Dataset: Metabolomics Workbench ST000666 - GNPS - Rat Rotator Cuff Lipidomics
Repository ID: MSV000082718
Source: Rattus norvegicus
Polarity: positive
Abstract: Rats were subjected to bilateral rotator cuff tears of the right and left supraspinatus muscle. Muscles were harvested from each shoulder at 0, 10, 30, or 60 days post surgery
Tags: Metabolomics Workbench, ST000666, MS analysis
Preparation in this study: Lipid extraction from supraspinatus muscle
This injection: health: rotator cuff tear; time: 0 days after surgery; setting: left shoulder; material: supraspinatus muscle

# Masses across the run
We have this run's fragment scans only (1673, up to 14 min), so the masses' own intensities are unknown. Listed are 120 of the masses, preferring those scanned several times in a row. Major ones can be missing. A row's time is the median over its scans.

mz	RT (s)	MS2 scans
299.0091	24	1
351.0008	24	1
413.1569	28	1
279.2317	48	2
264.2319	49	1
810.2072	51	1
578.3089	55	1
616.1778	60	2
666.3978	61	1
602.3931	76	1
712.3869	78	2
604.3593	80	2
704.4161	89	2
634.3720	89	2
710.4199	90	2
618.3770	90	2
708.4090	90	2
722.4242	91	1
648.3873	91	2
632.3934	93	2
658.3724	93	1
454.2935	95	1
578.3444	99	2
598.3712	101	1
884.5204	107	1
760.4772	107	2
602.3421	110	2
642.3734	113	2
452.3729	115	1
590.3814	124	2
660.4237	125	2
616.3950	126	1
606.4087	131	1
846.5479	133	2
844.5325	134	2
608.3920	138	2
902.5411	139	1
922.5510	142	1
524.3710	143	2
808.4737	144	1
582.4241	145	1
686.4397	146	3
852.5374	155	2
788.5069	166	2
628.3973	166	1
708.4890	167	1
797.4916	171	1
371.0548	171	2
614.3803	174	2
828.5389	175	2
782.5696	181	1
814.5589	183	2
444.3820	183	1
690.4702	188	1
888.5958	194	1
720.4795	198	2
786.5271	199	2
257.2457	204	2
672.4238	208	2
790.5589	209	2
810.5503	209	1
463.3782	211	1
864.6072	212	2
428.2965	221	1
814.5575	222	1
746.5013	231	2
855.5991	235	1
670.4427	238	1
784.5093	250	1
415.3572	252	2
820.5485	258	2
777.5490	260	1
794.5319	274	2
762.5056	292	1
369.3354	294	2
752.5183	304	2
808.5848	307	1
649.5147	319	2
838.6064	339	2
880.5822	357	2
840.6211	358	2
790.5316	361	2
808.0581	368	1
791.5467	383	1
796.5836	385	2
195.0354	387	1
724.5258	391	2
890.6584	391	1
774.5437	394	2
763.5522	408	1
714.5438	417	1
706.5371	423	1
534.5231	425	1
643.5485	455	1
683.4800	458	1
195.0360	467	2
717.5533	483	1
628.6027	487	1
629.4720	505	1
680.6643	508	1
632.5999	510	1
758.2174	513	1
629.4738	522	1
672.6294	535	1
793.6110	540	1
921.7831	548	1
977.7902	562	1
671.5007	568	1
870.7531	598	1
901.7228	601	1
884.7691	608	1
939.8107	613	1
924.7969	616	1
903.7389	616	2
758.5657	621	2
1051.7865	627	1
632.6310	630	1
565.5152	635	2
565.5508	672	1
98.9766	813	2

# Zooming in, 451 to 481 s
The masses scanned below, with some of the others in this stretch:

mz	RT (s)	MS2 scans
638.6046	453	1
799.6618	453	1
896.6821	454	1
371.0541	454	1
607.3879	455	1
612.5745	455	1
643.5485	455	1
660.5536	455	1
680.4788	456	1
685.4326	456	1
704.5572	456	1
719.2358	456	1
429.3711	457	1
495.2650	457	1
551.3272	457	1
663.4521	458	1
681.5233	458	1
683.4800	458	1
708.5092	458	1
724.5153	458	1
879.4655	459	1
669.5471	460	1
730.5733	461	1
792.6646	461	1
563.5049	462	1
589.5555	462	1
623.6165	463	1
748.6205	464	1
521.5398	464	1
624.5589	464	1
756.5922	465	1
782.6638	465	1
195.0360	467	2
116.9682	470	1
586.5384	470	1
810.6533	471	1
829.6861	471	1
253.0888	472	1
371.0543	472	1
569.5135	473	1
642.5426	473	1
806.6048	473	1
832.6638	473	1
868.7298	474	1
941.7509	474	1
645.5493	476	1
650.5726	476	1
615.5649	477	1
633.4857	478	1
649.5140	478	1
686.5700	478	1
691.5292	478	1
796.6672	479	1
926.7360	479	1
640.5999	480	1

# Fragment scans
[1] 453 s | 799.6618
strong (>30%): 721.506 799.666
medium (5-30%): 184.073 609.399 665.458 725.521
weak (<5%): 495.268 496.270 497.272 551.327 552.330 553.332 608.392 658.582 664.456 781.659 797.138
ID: Composition C46H92N2O6P+; not identified further. This scan alone may not settle the call.

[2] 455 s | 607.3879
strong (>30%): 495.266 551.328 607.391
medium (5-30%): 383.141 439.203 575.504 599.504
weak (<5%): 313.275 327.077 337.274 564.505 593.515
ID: Best ion formula, uncertain: C38H56O4P+. Confidence 0.72.
Fragment ions: 607.391 C38H56O4P+ precursor | 551.328 C34H48O4P+ (C4H8 lost) | 495.266 C30H40O4P+ | 439.203 C26H32O4P+ | 383.141 C22H24O4P+ | 327.077 C18H16O4P+
Candidates for C38H55O4P [M+H]+, with the chance of each: CC(C)(C)c1ccc(OP(=O)(Oc2ccc(C(C)(C)C)cc2C(C)(C)C)Oc2ccc(C(C)(C)C)cc2C(C)(C)C)cc1 (in silico) 0.12 | (2-tert-butylphenyl) bis(2,4-ditert-butylphenyl) phosphate, CC(C)(C)c1ccc(OP(=O)(Oc2ccccc2C(C)(C)C)Oc2ccc(C(C)(C)C)cc2C(C)(C)C)c(C(C)(C)C)c1 0.04 | CC(C)(C)CC(C)(C)c1ccc(OP(=O)(Oc2ccc(C(C)(C)C)cc2)Oc2ccc(C(C)(C)CC(C)(C)C)cc2)cc1 (in silico) 0.03 | not listed 0.81

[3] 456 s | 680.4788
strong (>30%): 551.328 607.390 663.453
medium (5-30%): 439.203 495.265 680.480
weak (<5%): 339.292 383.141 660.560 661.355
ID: [M+NH4]+ of C42H63O4P, probably Tris(2,4-di-tert-butylphenyl)phosphate, CC(C)(C)c1ccc(OP(=O)(Oc2ccc(C(C)(C)C)cc2C(C)(C)C)Oc2ccc(C(C)(C)C)cc2C(C)(C)C)c(C(C)(C)C)c1. Confidence 0.73. Class: Organic phosphoric acids and derivatives.
Fragment ions: 680.480 C42H67NO4P+ precursor | 663.453 C42H64O4P+ (NH3 lost) | 607.390 C38H56O4P+ (C4H11N lost) | 551.328 C34H48O4P+ | 495.265 C30H40O4P+ | 439.203 C26H32O4P+
Candidates for C42H63O4P [M+NH4]+, with the chance of each: Tris(2,4-di-tert-butylphenyl)phosphate, CC(C)(C)c1ccc(OP(=O)(Oc2ccc(C(C)(C)C)cc2C(C)(C)C)Oc2ccc(C(C)(C)C)cc2C(C)(C)C)c(C(C)(C)C)c1 0.73 | tris(3,5-ditert-butylphenyl) phosphate, CC(C)(C)c1cc(OP(=O)(Oc2cc(C(C)(C)C)cc(C(C)(C)C)c2)Oc2cc(C(C)(C)C)cc(C(C)(C)C)c2)cc(C(C)(C)C)c1 0.04 | not listed 0.23

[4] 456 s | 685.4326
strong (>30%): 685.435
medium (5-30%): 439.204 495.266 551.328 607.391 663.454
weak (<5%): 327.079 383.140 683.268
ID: Comes out with scan 3, and together they fit one molecule, C42H63O4P, as [M+NH4]+ there and [M+Na]+ here. Tentative: Tris(2,4-di-tert-butylphenyl)phosphate (C42H63O4P, [M+Na]+), CC(C)(C)c1ccc(OP(=O)(Oc2ccc(C(C)(C)C)cc2C(C)(C)C)Oc2ccc(C(C)(C)C)cc2C(C)(C)C)c(C(C)(C)C)c1, or a close isomer.
Fragment ions: 685.435 C42H63NaO4P+ precursor | 439.204 C26H32O4P+

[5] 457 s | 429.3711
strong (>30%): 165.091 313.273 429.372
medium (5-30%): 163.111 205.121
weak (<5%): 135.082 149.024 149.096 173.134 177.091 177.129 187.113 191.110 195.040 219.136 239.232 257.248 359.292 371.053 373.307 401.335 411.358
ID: Composition C29H49O2+; not identified further.

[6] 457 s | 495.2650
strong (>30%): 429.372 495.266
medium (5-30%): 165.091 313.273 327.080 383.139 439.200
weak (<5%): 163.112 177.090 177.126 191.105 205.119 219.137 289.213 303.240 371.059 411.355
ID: Best ion formula, uncertain: C30H40O4P+. This scan alone may not settle the call.

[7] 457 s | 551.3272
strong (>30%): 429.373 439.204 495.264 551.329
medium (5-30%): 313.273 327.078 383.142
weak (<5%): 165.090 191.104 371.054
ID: C34H48O4P+; most likely C34H47O4P as [M+H]+. No structure assigned. Confidence 0.71.
Fragment ions: 551.329 C34H48O4P+ precursor | 495.264 C30H40O4P+ (C4H8 lost) | 439.204 C26H32O4P+ | 383.142 C22H24O4P+ | 327.078 C18H16O4P+
Candidates for C34H47O4P [M+H]+, with the chance of each: bis(2,4-ditert-butylphenyl) phenyl phosphate, CC(C)(C)c1ccc(OP(=O)(Oc2ccccc2)Oc2ccc(C(C)(C)C)cc2C(C)(C)C)c(C(C)(C)C)c1 0.27 | CC(C)(C)c1ccc(OP(=O)(Oc2ccc(C(C)(C)C)cc2)Oc2ccc(C(C)(C)C)cc2C(C)(C)C)cc1 (in silico) 0.03 | not listed 0.70

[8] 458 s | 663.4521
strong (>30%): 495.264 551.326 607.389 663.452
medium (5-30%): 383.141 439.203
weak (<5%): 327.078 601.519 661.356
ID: Comes out with scan 3, and together they fit one molecule, C42H63O4P, as [M+NH4]+ there and [M+H]+ here. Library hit: Tris(2,4-di-tert-butylphenyl)phosphate; C42H63O4P; [M+H]+; O(c1ccc(C(C)(C)C)cc1C(C)(C)C)P(=O)(Oc1ccc(C(C)(C)C)cc1C(C)(C)C)Oc1ccc(C(C)(C)C)cc1C(C)(C)C. Compound class: Organic acids and derivatives / Organic phosphoric acids and derivatives.
Fragment ions: 663.452 C42H64O4P+ precursor | 607.389 C38H56O4P+ (C4H8 lost) | 551.326 C34H48O4P+ | 495.264 C30H40O4P+ | 439.203 C26H32O4P+ | 383.141 C22H24O4P+

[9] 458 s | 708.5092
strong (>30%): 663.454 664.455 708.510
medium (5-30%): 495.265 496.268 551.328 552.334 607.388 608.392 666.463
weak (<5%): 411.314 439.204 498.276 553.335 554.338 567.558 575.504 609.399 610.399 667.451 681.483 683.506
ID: Neutral losses: C3H6 to 666.463, C2H7N to 663.454. Formula: undetermined. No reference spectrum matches.

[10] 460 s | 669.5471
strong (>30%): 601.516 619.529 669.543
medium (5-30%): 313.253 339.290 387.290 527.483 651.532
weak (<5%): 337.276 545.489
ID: Best ion formula, uncertain: C43H73O5+.
Fragment ions: 669.543 C43H73O5+ precursor | 651.532 C43H71O4+ (H2O lost) | 619.529 C39H71O5+ (C4H2 lost) | 601.516 C39H69O4+ (C4H4O lost) | 527.483 C36H63O2+ | 387.290 C25H39O3+ | 339.290 C21H39O3+ | 313.253 C22H33O+

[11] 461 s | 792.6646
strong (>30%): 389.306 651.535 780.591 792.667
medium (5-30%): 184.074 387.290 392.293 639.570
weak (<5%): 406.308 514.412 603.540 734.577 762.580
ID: Best ion formula, uncertain: C48H90NO7+. This scan alone may not settle the call.

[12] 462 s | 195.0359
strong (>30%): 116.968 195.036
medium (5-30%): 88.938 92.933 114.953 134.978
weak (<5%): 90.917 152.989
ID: Likely inorganic or metal-containing ion. Confidence 0.80.

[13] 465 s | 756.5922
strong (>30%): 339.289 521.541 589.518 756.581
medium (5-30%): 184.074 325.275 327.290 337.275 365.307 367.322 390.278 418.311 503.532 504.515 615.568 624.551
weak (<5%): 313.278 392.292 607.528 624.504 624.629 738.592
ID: Best ion formula, uncertain: C43H83NO7P+. This scan alone may not settle the call. Confidence 0.80.
Fragment ions: 624.629 C40H82NO3+ | 624.551 C38H75NO3P+ | 589.518 C38H69O4+ | 504.515 C34H66NO+ | 392.292 C20H43NO4P+ | 367.322 C23H43O3+ | 365.307 C23H41O3+ | 339.289 C21H39O3+ | 337.275 C21H37O3+ | 327.290 C20H39O3+ | 325.275 C20H37O3+

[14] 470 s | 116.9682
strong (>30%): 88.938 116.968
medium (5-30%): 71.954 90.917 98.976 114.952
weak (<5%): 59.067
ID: Likely inorganic or metal-containing ion. Confidence 0.80.

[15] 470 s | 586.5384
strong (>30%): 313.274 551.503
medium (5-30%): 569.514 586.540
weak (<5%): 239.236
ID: diacylglycerol; DG 16:0_16:0; C35H68O5; [M+NH4]+.
Fragment ions: 586.540 C35H72NO5+ precursor | 569.514 C35H69O5+ (NH3 lost) | 551.503 C35H67O4+ (H2O + NH3 lost) | 313.274 C19H37O3+

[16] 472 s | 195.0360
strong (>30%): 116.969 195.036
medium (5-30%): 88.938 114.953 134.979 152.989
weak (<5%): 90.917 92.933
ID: Likely inorganic or metal-containing ion. Confidence 0.80.

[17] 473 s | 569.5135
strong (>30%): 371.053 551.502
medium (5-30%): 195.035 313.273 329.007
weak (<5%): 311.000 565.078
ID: Appears at about the same time as scan 15, and together they fit one molecule, C35H68O5, as [M+NH4]+ there and [M+H]+ here. The ion is then C35H69O5+.
Fragment ions: 551.502 C35H67O4+ (H2O lost) | 313.273 C19H37O3+

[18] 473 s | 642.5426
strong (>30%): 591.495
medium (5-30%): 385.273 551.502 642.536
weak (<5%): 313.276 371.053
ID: Best ion formula, uncertain: C41H72NO4+.

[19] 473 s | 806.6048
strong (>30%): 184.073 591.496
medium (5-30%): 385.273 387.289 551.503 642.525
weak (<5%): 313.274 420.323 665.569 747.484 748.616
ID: Best ion formula, uncertain: C47H85NO7P+.

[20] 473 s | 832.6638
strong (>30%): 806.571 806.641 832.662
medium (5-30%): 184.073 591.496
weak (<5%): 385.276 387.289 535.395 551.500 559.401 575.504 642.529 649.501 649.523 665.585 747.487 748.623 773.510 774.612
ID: Composition C48H91NNaO8+; not identified further. This ion alone may not settle the call.

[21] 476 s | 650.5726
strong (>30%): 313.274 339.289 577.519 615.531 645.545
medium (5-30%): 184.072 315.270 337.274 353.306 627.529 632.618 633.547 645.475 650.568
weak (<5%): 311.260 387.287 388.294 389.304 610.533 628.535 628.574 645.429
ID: Level 3: DG 37:3 | C40H72O5 | [M+NH4]+. Sum composition; the individual chains are not resolved.
Fragment ions: 650.568 C40H76NO5+ precursor | 633.547 C40H73O5+ (NH3 lost) | 577.519 C37H69O4+ (C3H7NO lost) | 353.306 C22H41O3+ | 339.289 C21H39O3+ | 337.274 C21H37O3+ | 315.270 C22H35O+ | 313.274 C19H37O3+

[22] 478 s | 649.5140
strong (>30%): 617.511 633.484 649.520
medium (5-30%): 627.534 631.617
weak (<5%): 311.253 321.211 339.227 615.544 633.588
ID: Likely inorganic or metal-containing ion. Confidence 0.80.

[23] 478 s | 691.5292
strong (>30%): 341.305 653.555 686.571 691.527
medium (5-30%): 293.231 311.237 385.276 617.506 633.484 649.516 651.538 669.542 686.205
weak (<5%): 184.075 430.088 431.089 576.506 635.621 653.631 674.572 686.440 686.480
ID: Composition C43H72NaO5+; not identified further. This ion alone may not settle the call.

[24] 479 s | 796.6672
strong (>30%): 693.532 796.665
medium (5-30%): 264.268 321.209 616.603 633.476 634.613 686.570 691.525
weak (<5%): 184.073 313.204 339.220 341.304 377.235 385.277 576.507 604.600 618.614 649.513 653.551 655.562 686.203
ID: Best ion formula, uncertain: C47H90NO8+.

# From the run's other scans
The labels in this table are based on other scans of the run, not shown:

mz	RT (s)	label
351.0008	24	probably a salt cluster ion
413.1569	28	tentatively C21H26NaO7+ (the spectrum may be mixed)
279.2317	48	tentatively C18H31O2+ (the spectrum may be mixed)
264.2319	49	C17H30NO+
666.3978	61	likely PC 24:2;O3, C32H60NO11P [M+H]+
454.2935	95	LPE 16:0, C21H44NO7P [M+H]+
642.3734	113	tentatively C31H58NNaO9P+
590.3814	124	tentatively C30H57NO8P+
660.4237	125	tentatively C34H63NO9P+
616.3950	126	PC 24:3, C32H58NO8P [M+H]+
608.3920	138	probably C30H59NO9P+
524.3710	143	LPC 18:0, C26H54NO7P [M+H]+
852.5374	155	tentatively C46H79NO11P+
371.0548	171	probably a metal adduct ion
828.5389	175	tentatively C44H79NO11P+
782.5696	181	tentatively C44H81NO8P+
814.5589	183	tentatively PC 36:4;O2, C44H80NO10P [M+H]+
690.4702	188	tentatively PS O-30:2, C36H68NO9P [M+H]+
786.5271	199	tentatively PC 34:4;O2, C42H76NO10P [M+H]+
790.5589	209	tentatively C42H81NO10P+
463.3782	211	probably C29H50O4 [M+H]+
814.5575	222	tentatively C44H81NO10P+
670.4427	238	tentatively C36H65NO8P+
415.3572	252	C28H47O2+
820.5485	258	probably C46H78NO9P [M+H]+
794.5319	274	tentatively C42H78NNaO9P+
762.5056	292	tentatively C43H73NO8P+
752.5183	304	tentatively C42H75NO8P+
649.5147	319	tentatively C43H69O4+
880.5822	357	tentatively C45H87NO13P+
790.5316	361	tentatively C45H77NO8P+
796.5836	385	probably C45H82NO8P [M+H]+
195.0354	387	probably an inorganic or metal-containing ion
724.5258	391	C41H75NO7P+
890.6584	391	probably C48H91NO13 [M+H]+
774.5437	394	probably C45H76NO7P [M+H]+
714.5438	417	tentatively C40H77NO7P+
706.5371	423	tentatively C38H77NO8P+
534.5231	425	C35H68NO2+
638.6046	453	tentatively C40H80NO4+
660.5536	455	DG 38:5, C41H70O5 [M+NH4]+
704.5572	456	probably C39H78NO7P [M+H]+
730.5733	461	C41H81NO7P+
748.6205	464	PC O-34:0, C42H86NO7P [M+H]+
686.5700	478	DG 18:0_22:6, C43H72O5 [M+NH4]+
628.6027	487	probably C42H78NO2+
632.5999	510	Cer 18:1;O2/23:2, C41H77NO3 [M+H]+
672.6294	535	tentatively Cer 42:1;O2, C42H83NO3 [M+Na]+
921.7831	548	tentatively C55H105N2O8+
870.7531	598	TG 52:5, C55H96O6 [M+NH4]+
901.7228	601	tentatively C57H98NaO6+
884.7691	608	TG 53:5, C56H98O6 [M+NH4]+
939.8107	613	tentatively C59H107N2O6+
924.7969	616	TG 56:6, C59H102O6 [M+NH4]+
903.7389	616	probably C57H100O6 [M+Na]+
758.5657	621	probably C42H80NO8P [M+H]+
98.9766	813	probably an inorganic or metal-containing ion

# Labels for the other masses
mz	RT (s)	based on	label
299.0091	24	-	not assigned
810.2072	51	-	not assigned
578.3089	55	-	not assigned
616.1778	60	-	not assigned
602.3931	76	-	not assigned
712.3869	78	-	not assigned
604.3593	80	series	likely a PEG-type polymer or detergent, one of a series with steps of C2H4O
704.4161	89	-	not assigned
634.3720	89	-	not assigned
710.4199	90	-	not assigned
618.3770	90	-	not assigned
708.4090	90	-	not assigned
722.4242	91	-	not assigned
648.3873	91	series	likely a PEG-type polymer or detergent, one of a series with steps of C2H4O
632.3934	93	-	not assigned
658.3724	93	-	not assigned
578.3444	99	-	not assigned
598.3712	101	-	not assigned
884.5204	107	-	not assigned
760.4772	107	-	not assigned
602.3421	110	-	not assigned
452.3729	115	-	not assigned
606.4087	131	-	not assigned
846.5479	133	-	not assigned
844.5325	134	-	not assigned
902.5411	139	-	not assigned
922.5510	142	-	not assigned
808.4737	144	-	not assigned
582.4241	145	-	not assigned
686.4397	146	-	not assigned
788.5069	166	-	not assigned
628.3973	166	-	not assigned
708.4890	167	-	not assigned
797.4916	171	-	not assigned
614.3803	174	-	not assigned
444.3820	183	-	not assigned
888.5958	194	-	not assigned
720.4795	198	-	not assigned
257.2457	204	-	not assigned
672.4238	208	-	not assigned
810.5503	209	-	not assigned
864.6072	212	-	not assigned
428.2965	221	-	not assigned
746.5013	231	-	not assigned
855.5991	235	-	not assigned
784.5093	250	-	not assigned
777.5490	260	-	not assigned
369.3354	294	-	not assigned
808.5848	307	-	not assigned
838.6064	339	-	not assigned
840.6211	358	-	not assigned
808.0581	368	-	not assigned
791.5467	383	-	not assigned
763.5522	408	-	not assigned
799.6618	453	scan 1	probably C46H92N2O6P+
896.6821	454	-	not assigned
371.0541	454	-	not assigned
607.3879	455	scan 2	tentatively C38H56O4P+
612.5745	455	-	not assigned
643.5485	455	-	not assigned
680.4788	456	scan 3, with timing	probably [M+NH4]+ of the molecule that gives 663.4521 (putatively Tris(2,4-di-tert-butylphenyl)phosphate), usually a lab contaminant
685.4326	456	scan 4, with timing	probably [M+Na]+ of the molecule that gives 663.4521 (putatively Tris(2,4-di-tert-butylphenyl)phosphate), usually a lab contaminant
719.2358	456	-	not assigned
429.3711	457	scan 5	probably C29H49O2+
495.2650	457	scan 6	tentatively C30H40O4P+
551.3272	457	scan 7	probably C34H47O4P [M+H]+
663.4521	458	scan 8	putatively Tris(2,4-di-tert-butylphenyl)phosphate, C42H63O4P [M+H]+, usually a lab contaminant
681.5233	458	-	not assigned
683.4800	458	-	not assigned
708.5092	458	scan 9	not assigned
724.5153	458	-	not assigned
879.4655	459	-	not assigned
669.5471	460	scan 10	tentatively C43H73O5+
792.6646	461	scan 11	tentatively C48H90NO7+
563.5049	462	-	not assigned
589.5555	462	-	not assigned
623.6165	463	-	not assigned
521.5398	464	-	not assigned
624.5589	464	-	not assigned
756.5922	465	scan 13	tentatively C43H83NO7P+
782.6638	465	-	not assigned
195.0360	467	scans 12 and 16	probably an inorganic or metal-containing ion
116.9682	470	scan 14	probably an inorganic or metal-containing ion
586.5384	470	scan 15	DG 16:0_16:0, C35H68O5 [M+NH4]+
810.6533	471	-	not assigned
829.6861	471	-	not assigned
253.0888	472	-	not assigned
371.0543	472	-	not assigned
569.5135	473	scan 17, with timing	probably [M+H]+ of the molecule that gives 586.5384 (DG 16:0_16:0)
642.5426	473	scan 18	tentatively C41H72NO4+
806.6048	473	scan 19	tentatively C47H85NO7P+
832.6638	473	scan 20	probably C48H91NNaO8+
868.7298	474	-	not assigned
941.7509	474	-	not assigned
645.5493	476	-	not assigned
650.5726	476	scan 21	DG 37:3, C40H72O5 [M+NH4]+
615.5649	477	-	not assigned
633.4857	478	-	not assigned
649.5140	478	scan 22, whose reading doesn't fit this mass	not assigned
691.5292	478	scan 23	probably C43H72NaO5+
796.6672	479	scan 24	tentatively C47H90NO8+
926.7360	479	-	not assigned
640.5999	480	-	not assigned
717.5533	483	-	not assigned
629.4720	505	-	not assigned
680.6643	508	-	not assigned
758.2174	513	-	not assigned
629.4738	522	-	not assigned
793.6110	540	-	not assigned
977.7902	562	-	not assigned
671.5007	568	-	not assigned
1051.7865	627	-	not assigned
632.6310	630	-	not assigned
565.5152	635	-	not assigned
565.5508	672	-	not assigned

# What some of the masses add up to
- At 458 s, 3 masses probably come from one molecule, putatively Tris(2,4-di-tert-butylphenyl)phosphate (C42H63O4P), usually a lab contaminant: 663.4521 [M+H]+, 685.4326 [M+Na]+ and 680.4788 [M+NH4]+.
- At 470 s, 2 masses probably come from one molecule, DG 16:0_16:0 (C35H68O5): 586.5384 [M+NH4]+ and 569.5135 [M+H]+.